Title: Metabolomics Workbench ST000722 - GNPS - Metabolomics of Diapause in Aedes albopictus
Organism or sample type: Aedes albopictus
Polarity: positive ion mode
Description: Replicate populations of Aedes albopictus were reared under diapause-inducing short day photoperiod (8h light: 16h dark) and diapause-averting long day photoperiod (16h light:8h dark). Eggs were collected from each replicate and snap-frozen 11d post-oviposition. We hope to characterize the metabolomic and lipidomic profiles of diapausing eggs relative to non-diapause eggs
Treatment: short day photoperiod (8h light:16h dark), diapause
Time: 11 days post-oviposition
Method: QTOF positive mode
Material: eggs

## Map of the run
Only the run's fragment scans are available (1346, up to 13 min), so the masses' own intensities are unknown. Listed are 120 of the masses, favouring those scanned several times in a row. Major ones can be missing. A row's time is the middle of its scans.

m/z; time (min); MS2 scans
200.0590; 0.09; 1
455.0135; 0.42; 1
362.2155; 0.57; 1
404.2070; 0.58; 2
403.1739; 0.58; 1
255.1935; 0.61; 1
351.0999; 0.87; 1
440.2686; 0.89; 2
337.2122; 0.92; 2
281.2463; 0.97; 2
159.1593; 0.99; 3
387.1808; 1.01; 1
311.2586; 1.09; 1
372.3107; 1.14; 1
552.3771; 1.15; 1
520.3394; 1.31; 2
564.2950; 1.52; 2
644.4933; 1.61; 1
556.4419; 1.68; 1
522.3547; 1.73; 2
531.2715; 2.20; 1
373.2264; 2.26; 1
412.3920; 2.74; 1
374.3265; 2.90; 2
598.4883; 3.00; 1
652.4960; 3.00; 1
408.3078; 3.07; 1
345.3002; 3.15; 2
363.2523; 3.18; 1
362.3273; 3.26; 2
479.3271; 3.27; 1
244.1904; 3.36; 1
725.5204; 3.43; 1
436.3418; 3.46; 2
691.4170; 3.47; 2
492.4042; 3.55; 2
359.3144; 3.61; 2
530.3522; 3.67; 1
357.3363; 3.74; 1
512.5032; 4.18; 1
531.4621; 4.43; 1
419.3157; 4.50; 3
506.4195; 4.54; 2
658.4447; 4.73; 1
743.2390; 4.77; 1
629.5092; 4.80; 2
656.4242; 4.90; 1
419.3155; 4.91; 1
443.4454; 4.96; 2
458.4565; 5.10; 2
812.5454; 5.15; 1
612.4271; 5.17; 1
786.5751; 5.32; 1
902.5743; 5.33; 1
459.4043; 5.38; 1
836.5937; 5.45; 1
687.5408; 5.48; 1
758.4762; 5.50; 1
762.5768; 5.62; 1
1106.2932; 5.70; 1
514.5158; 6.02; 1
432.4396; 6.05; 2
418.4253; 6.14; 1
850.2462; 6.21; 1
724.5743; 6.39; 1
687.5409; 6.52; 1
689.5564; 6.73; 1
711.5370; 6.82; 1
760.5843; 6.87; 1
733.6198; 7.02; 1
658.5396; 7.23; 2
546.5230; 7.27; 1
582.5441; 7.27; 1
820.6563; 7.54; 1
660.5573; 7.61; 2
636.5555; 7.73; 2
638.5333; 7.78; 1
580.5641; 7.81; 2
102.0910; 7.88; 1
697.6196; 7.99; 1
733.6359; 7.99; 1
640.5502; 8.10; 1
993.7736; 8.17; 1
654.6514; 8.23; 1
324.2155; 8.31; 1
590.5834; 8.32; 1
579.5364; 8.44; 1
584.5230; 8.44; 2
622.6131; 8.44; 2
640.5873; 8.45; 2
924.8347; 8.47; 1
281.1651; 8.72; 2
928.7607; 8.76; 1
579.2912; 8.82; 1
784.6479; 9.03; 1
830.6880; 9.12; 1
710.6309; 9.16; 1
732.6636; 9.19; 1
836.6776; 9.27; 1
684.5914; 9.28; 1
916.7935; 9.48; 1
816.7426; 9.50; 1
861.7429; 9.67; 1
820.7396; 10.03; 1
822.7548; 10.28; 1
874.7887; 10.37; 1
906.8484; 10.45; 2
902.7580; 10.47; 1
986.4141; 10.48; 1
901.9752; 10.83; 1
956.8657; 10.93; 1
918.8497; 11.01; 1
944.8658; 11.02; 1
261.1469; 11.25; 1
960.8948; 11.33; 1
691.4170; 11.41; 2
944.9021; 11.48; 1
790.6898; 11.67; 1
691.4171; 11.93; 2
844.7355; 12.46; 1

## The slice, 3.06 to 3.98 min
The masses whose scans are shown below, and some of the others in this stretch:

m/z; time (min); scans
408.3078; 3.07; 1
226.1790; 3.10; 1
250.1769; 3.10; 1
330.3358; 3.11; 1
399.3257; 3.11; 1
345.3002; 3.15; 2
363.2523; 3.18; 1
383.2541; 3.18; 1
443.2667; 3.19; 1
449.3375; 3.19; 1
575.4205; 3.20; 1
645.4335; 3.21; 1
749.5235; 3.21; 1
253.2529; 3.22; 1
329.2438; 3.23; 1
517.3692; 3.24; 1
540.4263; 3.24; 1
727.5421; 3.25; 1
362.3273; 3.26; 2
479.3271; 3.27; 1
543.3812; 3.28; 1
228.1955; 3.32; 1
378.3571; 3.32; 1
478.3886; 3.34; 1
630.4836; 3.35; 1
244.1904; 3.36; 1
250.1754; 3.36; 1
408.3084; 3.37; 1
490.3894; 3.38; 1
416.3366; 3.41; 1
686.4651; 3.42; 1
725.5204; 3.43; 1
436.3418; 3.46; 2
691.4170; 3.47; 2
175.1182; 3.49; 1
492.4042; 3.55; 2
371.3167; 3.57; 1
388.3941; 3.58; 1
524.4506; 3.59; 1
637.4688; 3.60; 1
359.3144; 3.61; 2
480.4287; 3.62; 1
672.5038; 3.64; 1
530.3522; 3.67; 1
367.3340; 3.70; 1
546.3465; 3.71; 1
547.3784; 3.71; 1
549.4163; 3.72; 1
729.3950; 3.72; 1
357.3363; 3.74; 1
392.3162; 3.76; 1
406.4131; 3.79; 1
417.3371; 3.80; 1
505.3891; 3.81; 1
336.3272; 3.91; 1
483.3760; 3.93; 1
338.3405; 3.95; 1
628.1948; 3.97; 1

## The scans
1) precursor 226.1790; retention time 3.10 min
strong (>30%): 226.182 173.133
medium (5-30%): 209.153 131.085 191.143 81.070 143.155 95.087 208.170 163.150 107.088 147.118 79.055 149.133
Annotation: Losses from the precursor: NH3 to 209.153. Candidate ion formulas, none certain: C13H24NO2+ 0.82. If C13H24NO2+: assigned product ions: 209.153 C13H21O2+, 208.170 C13H22NO+, 191.143 C13H19O+, 173.133 C13H17+, 149.133 C11H17+, 131.085 C10H11+, 81.070 C6H9+. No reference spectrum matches.

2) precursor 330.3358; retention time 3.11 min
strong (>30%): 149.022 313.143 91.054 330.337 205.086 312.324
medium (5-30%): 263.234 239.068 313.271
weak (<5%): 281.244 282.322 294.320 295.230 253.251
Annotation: Tentative composition C20H44NO2+. Much of the strong signal is not assigned to this ion.

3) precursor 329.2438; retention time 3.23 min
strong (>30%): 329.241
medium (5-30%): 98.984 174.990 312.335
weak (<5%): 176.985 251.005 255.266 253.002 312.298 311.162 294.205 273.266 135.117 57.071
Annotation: Losses from the precursor: H2O + NH3 to 294.205. Small ions: 135.117 C10H15+. Formula: undetermined. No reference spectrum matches.

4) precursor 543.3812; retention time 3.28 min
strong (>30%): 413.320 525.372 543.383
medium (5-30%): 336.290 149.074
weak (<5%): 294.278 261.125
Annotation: Likely formula C29H54N2O5S ([M+H]+, ion C29H55N2O5S+). Estimated probability 0.95. Class: Fatty Acyls.
Peaks:
543.383 = C29H55N2O5S+ (precursor)
525.372 = C29H53N2O4S+
413.320 = C23H45N2O2S+
336.290 = C21H38NO2+
294.278 = C19H36NO+
149.074 = C5H13N2OS+
Structure candidates for C29H54N2O5S [M+H]+, most likely first:
CCCCCCCCC=CCCCCCCCC(=O)SCCNC(=O)CCNC(=O)C(O)C(C)(C)CO (in silico), p=0.17
other, p=0.83

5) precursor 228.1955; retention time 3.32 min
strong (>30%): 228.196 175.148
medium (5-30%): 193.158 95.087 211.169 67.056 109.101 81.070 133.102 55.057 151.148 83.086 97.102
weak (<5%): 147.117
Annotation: Ion formula C13H26NO2+; adduct and structure open. Estimated probability 1.00. Class: Fatty Acyls.
Peaks:
228.196 = C13H26NO2+ (precursor)
211.169 = C13H23O2+
193.158 = C13H21O+
175.148 = C13H19+
151.148 = C11H19+
147.117 = C11H15+
109.101 = C8H13+
83.086 = C6H11+
81.070 = C6H9+

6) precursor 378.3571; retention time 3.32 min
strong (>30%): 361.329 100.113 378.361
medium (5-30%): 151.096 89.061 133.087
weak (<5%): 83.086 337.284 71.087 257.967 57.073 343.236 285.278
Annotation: Tentative composition C21H48NO4+. Estimated probability 0.65.
Peaks:
378.361 = C21H48NO4+ (precursor)
361.329 = C21H45O4+
151.096 = C6H15O4+
83.086 = C6H11+

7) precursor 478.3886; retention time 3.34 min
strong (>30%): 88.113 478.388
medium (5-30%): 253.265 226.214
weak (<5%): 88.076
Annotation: Tentative composition C29H52NO4+. Estimated probability 0.63.
Peaks:
478.388 = C29H52NO4+ (precursor)
88.113 = C5H14N+

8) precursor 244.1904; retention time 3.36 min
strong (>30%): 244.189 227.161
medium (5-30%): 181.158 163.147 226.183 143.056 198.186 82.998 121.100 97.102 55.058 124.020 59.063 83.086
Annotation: Tentative composition C13H26NO3+. This scan alone may not settle the call.

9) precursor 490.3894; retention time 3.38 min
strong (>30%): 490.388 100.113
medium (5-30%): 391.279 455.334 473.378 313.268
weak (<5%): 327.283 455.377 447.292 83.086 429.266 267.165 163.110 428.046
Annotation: Tentative composition C30H52NO4+. This scan alone may not settle the call. Estimated probability 0.68.
Peaks:
490.388 = C30H52NO4+ (precursor)
455.377 = C30H49NO2+•
100.113 = C6H14N+
83.086 = C6H11+
Structure candidates for C30H48O4 [M+NH4]+, most likely first:
Hederagenin, CC1(C)CCC2(C(=O)O)CCC3(C)C(=CCC4C5(C)CCC(O)C(C)(CO)C5CCC43C)C2C1, p=0.14
other, p=0.86

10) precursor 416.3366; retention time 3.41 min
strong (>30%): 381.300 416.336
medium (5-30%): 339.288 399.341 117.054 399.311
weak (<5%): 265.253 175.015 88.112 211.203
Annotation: Ion formula C23H46NO5+; adduct and structure open. Estimated probability 1.00. Class: Glycerolipids.
Peaks:
416.336 = C23H46NO5+ (precursor)
399.311 = C23H43O5+
381.300 = C23H41O4+
339.288 = C21H39O3+
117.054 = C5H9O3+

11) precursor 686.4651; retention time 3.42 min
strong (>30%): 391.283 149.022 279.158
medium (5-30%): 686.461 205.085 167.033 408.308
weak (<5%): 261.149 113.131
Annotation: Candidate ion formulas, none certain: C40H64NO8+ 0.26. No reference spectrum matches.

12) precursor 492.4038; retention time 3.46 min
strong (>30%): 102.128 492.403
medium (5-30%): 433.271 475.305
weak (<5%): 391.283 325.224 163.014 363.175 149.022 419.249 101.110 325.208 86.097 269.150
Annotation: Tentative composition C30H54NO4+. This scan alone may not settle the call. Estimated probability 0.80.
Peaks:
492.403 = C30H54NO4+ (precursor)
391.283 = C24H39O4+

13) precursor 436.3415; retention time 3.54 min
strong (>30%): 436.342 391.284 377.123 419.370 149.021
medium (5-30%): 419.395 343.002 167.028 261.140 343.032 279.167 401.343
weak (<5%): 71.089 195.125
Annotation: Ion formula C26H46NO4+; adduct and structure open. This scan alone may not settle the call.

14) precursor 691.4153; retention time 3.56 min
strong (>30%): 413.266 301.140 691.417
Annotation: Tentative composition C40H60NaO8+. This scan alone may not settle the call. Estimated probability 0.76.
Peaks:
691.417 = C40H60NaO8+ (precursor)
301.140 = C16H22NaO4+

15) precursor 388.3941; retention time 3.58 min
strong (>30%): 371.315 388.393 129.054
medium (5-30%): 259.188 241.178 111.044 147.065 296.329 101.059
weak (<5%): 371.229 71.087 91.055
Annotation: Ion formula C27H50N+; adduct and structure open. Much of the strong signal is not assigned to this ion.

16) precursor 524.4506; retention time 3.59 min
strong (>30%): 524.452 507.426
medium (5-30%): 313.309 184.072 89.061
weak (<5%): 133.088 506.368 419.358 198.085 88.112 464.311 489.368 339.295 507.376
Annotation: Likely formula C28H58O7 ([M+NH4]+, ion C28H62NO7+). This scan alone may not settle the call. Estimated probability 0.89.
Peaks:
524.452 = C28H62NO7+ (precursor)
507.426 = C28H59O7+
Structure candidates for C28H58O7 [M+NH4]+, most likely first:
CCCCCCCCCCCCCCCCOCCOCCOCCOCCOCCOCCO, p=0.44
other, p=0.56

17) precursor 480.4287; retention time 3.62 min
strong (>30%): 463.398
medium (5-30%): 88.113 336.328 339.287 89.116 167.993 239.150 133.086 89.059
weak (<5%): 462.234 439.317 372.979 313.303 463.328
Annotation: Small ions: 89.059 C4H9O2+, 88.113 C5H14N+. Formula: undetermined. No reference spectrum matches.

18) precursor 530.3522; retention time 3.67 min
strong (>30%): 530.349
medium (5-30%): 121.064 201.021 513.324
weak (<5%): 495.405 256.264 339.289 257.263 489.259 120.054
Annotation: Likely formula C28H48O6S ([M+NH4]+, ion C28H52NO6S+). Estimated probability 0.95.
Peaks:
530.349 = C28H52NO6S+ (precursor)
513.324 = C28H49O6S+
201.021 = C8H9O4S+
121.064 = C8H9O+
Structure candidates for C28H48O6S [M+NH4]+, most likely first:
CCCCCCCCCCCCCCCCCCCC(=O)OCCc1ccc(OS(=O)(=O)O)cc1 (in silico), p=0.21
other, p=0.79

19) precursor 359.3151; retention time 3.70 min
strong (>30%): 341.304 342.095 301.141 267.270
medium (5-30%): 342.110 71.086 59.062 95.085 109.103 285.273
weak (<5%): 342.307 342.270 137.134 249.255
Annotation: Ion formula C21H43O4+; adduct and structure open. This scan alone may not settle the call.

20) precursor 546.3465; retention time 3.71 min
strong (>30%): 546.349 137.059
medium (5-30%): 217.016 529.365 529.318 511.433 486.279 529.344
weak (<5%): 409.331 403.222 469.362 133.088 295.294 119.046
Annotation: Tentative composition C28H52NO7S+. Estimated probability 0.69.
Peaks:
546.349 = C28H52NO7S+ (precursor)
529.344 = C28H51NO6S+•
529.318 = C28H49O7S+
409.331 = C25H45O4+
217.016 = C8H9O5S+
137.059 = C8H9O2+

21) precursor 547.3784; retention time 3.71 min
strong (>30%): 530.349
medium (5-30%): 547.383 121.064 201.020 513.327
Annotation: Tentative composition C28H55N2O6S+. This ion alone may not settle the call. Estimated probability 0.86.
Peaks:
547.383 = C28H55N2O6S+ (precursor)
530.349 = C28H52NO6S+
201.020 = C8H9O4S+
121.064 = C8H9O+

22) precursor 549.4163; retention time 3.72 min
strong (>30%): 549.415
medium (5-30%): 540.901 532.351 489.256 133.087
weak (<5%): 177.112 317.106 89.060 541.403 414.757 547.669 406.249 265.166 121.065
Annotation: Small ions: 133.087 C6H13O3+, 121.065 C8H9O+, 89.060 C4H9O2+. Often a marker: 133.087 (polyethylene glycol unit), 89.060 (polyethylene glycol unit); isomers are possible. Formula: undetermined. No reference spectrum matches.

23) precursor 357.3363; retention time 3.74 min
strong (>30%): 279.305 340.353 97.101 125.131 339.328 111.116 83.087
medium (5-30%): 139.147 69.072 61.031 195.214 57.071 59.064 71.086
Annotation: Small ions: 139.147 C10H19+, 125.131 C9H17+, 111.116 C8H15+, 97.101 C7H13+, 71.086 C5H11+. Formula: undetermined. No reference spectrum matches.

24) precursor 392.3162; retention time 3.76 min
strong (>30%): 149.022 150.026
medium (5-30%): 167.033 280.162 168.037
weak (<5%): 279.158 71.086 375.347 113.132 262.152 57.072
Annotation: Tentative composition C24H42NO3+. This spectrum alone may not be enough to confirm it. Estimated probability 0.76.
Peaks:
149.022 = C8H5O3+
71.086 = C5H11+

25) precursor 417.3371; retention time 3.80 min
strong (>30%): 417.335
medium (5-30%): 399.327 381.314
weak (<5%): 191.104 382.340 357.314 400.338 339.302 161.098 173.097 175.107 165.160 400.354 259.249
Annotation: Ion formula C27H45O3+; adduct and structure open. Estimated probability 0.99.
Peaks:
417.335 = C27H45O3+ (precursor)
399.327 = C27H43O2+
381.314 = C27H41O+
357.314 = C25H41O+
339.302 = C25H39+
173.097 = C12H13O+
Structure candidates for C27H44O3 [M+H]+, most likely first:
Secalciferol, C=C1CCC(O)CC1=CC=C1CCCC2(C)C1CCC2C(C)CCC(O)C(C)(C)O, p=0.27
Calcitriol, C=C1C(=CC=C2CCCC3(C)C2CCC3C(C)CCCC(C)(C)O)CC(O)CC1O, p=0.14
epoxy-7alpha-hydroxycholesterol, CC(CCC1OC1(C)C)C1CCC2C3C(O)C=C4CC(O)CCC4(C)C3CCC12C, p=0.09
Tacalcitol, C=C1C(=CC=C2CCCC3(C)C2CCC3C(C)CCC(O)C(C)C)CC(O)CC1O, p=0.08
other, p=0.42

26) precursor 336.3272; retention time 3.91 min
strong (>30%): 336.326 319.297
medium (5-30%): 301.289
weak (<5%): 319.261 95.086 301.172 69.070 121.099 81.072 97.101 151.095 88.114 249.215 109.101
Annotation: Tentative composition C22H42NO+. Estimated probability 0.75.
Peaks:
336.326 = C22H42NO+ (precursor)
319.297 = C22H39O+
301.289 = C22H37+
109.101 = C8H13+
97.101 = C7H13+
95.086 = C7H11+
69.070 = C5H9+

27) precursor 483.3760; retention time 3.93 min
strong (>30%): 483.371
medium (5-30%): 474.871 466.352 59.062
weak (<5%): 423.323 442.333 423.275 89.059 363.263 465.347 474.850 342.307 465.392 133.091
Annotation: Small ions: 89.059 C4H9O2+. Often a marker: 89.059 (polyethylene glycol unit); isomers are possible. Formula: undetermined. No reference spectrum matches.

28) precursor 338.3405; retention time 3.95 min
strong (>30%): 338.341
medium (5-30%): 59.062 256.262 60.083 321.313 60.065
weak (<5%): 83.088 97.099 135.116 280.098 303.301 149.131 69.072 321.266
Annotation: Ion formula C22H44NO+; adduct and structure open.

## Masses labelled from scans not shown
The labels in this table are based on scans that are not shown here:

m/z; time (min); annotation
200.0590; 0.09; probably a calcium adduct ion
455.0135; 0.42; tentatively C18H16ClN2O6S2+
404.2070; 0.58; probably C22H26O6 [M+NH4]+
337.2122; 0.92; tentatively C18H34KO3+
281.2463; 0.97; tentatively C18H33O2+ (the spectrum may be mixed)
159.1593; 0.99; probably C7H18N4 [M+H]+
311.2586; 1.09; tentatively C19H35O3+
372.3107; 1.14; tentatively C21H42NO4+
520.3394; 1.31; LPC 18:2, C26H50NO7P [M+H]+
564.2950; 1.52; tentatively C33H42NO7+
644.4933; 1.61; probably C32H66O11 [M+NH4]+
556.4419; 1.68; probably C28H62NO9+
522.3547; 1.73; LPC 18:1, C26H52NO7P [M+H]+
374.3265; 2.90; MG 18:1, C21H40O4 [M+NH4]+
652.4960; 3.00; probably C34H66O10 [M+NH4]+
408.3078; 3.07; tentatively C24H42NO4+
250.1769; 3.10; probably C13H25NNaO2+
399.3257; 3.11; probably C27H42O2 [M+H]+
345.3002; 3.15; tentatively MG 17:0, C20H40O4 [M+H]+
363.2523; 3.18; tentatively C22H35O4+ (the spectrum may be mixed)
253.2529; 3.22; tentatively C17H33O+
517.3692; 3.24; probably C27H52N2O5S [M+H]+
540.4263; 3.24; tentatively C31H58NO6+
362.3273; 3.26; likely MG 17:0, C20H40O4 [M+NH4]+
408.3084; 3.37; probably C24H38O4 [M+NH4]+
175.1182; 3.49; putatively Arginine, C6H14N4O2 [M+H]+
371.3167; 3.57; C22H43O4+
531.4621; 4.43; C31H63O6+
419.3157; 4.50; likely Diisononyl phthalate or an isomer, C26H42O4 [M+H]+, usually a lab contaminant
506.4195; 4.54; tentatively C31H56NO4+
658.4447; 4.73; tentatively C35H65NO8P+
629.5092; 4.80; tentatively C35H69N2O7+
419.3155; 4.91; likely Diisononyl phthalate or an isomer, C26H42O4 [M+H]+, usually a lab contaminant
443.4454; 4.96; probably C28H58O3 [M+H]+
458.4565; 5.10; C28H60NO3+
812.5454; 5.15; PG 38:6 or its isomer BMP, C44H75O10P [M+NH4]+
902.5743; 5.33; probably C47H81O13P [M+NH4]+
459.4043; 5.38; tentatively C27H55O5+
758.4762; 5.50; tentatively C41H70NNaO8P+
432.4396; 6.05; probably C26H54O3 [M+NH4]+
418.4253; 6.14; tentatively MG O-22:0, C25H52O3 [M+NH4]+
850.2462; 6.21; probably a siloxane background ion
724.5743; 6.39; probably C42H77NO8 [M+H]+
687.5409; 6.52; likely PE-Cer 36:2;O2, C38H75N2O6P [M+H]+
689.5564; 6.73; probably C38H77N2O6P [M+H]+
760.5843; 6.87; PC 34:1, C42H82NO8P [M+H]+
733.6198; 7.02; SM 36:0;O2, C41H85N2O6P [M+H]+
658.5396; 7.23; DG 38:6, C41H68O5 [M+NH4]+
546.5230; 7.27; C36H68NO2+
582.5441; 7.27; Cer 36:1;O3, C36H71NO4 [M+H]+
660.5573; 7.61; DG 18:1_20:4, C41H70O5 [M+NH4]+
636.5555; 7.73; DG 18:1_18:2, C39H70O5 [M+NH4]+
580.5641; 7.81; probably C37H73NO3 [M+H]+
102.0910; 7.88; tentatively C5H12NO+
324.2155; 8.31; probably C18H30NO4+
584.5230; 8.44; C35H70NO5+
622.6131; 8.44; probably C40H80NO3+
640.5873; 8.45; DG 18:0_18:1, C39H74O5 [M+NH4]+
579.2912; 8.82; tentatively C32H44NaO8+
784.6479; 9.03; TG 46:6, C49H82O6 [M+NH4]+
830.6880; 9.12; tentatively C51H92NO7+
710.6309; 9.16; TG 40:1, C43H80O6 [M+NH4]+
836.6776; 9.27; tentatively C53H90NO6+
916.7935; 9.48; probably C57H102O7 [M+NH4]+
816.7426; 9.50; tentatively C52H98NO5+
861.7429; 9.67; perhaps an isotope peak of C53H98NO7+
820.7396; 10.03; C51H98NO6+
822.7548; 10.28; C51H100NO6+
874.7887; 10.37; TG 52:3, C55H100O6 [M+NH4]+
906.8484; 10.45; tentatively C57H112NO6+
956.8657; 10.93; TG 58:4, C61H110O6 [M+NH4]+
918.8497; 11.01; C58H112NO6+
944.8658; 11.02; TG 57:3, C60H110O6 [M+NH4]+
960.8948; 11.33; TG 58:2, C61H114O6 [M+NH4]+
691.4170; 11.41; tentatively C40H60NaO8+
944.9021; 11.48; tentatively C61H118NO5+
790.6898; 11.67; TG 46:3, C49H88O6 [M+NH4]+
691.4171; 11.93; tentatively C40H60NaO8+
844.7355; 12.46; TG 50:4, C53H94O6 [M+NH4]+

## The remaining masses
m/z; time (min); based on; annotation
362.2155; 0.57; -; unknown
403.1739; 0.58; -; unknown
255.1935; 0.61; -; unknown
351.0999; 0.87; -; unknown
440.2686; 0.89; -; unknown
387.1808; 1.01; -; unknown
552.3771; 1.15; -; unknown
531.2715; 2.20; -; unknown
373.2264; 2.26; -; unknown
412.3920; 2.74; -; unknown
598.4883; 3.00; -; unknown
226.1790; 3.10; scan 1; unknown
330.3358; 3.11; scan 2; tentatively C20H44NO2+ (the spectrum may be mixed)
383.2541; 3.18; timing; probably [M+K]+ of the molecule that gives 362.3273 (likely MG 17:0)
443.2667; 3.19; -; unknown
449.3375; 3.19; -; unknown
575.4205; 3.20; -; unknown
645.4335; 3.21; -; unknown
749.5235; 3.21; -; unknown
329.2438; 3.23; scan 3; unknown
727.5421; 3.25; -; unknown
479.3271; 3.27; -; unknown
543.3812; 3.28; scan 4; probably C29H54N2O5S [M+H]+
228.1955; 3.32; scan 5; C13H26NO2+
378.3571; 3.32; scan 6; tentatively C21H48NO4+
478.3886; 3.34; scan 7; tentatively C29H52NO4+
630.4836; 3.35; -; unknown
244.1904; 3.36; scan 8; tentatively C13H26NO3+
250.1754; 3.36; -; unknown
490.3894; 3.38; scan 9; tentatively C30H52NO4+
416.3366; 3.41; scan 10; C23H46NO5+
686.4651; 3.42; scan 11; unknown
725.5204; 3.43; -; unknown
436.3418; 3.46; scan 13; probably C26H46NO4+
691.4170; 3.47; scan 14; tentatively C40H60NaO8+
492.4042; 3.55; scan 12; tentatively C30H54NO4+
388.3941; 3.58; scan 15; probably C27H50N+ (the spectrum may be mixed)
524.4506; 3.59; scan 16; probably C28H58O7 [M+NH4]+
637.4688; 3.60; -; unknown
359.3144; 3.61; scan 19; probably C21H43O4+
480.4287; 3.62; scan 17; unknown
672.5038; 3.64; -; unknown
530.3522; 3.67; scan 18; probably C28H48O6S [M+NH4]+
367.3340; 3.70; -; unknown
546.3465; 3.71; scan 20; tentatively C28H52NO7S+
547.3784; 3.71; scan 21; tentatively C28H55N2O6S+
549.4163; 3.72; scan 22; unknown
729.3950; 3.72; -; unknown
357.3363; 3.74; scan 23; unknown
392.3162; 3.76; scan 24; tentatively C24H42NO3+
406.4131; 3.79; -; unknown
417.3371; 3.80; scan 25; C27H45O3+
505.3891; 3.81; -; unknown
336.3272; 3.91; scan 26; tentatively C22H42NO+
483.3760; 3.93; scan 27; unknown
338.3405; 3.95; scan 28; probably C22H44NO+
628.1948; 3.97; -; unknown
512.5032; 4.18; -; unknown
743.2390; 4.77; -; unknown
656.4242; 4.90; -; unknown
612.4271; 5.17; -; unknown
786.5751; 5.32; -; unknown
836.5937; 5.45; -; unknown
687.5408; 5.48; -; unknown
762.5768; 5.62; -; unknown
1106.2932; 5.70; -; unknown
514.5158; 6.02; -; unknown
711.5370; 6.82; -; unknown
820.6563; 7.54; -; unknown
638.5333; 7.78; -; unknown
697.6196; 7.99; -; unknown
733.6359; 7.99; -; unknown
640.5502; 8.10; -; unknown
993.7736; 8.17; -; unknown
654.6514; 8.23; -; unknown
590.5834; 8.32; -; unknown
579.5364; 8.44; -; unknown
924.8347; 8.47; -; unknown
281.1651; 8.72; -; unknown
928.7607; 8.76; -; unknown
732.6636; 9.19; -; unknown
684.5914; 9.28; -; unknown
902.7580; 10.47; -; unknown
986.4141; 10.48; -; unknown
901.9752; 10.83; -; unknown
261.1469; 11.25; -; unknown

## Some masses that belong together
- At 3.26 min, 2 masses probably come from one molecule, likely MG 17:0 (C20H40O4): 362.3273 [M+NH4]+ and 383.2541 [M+K]+.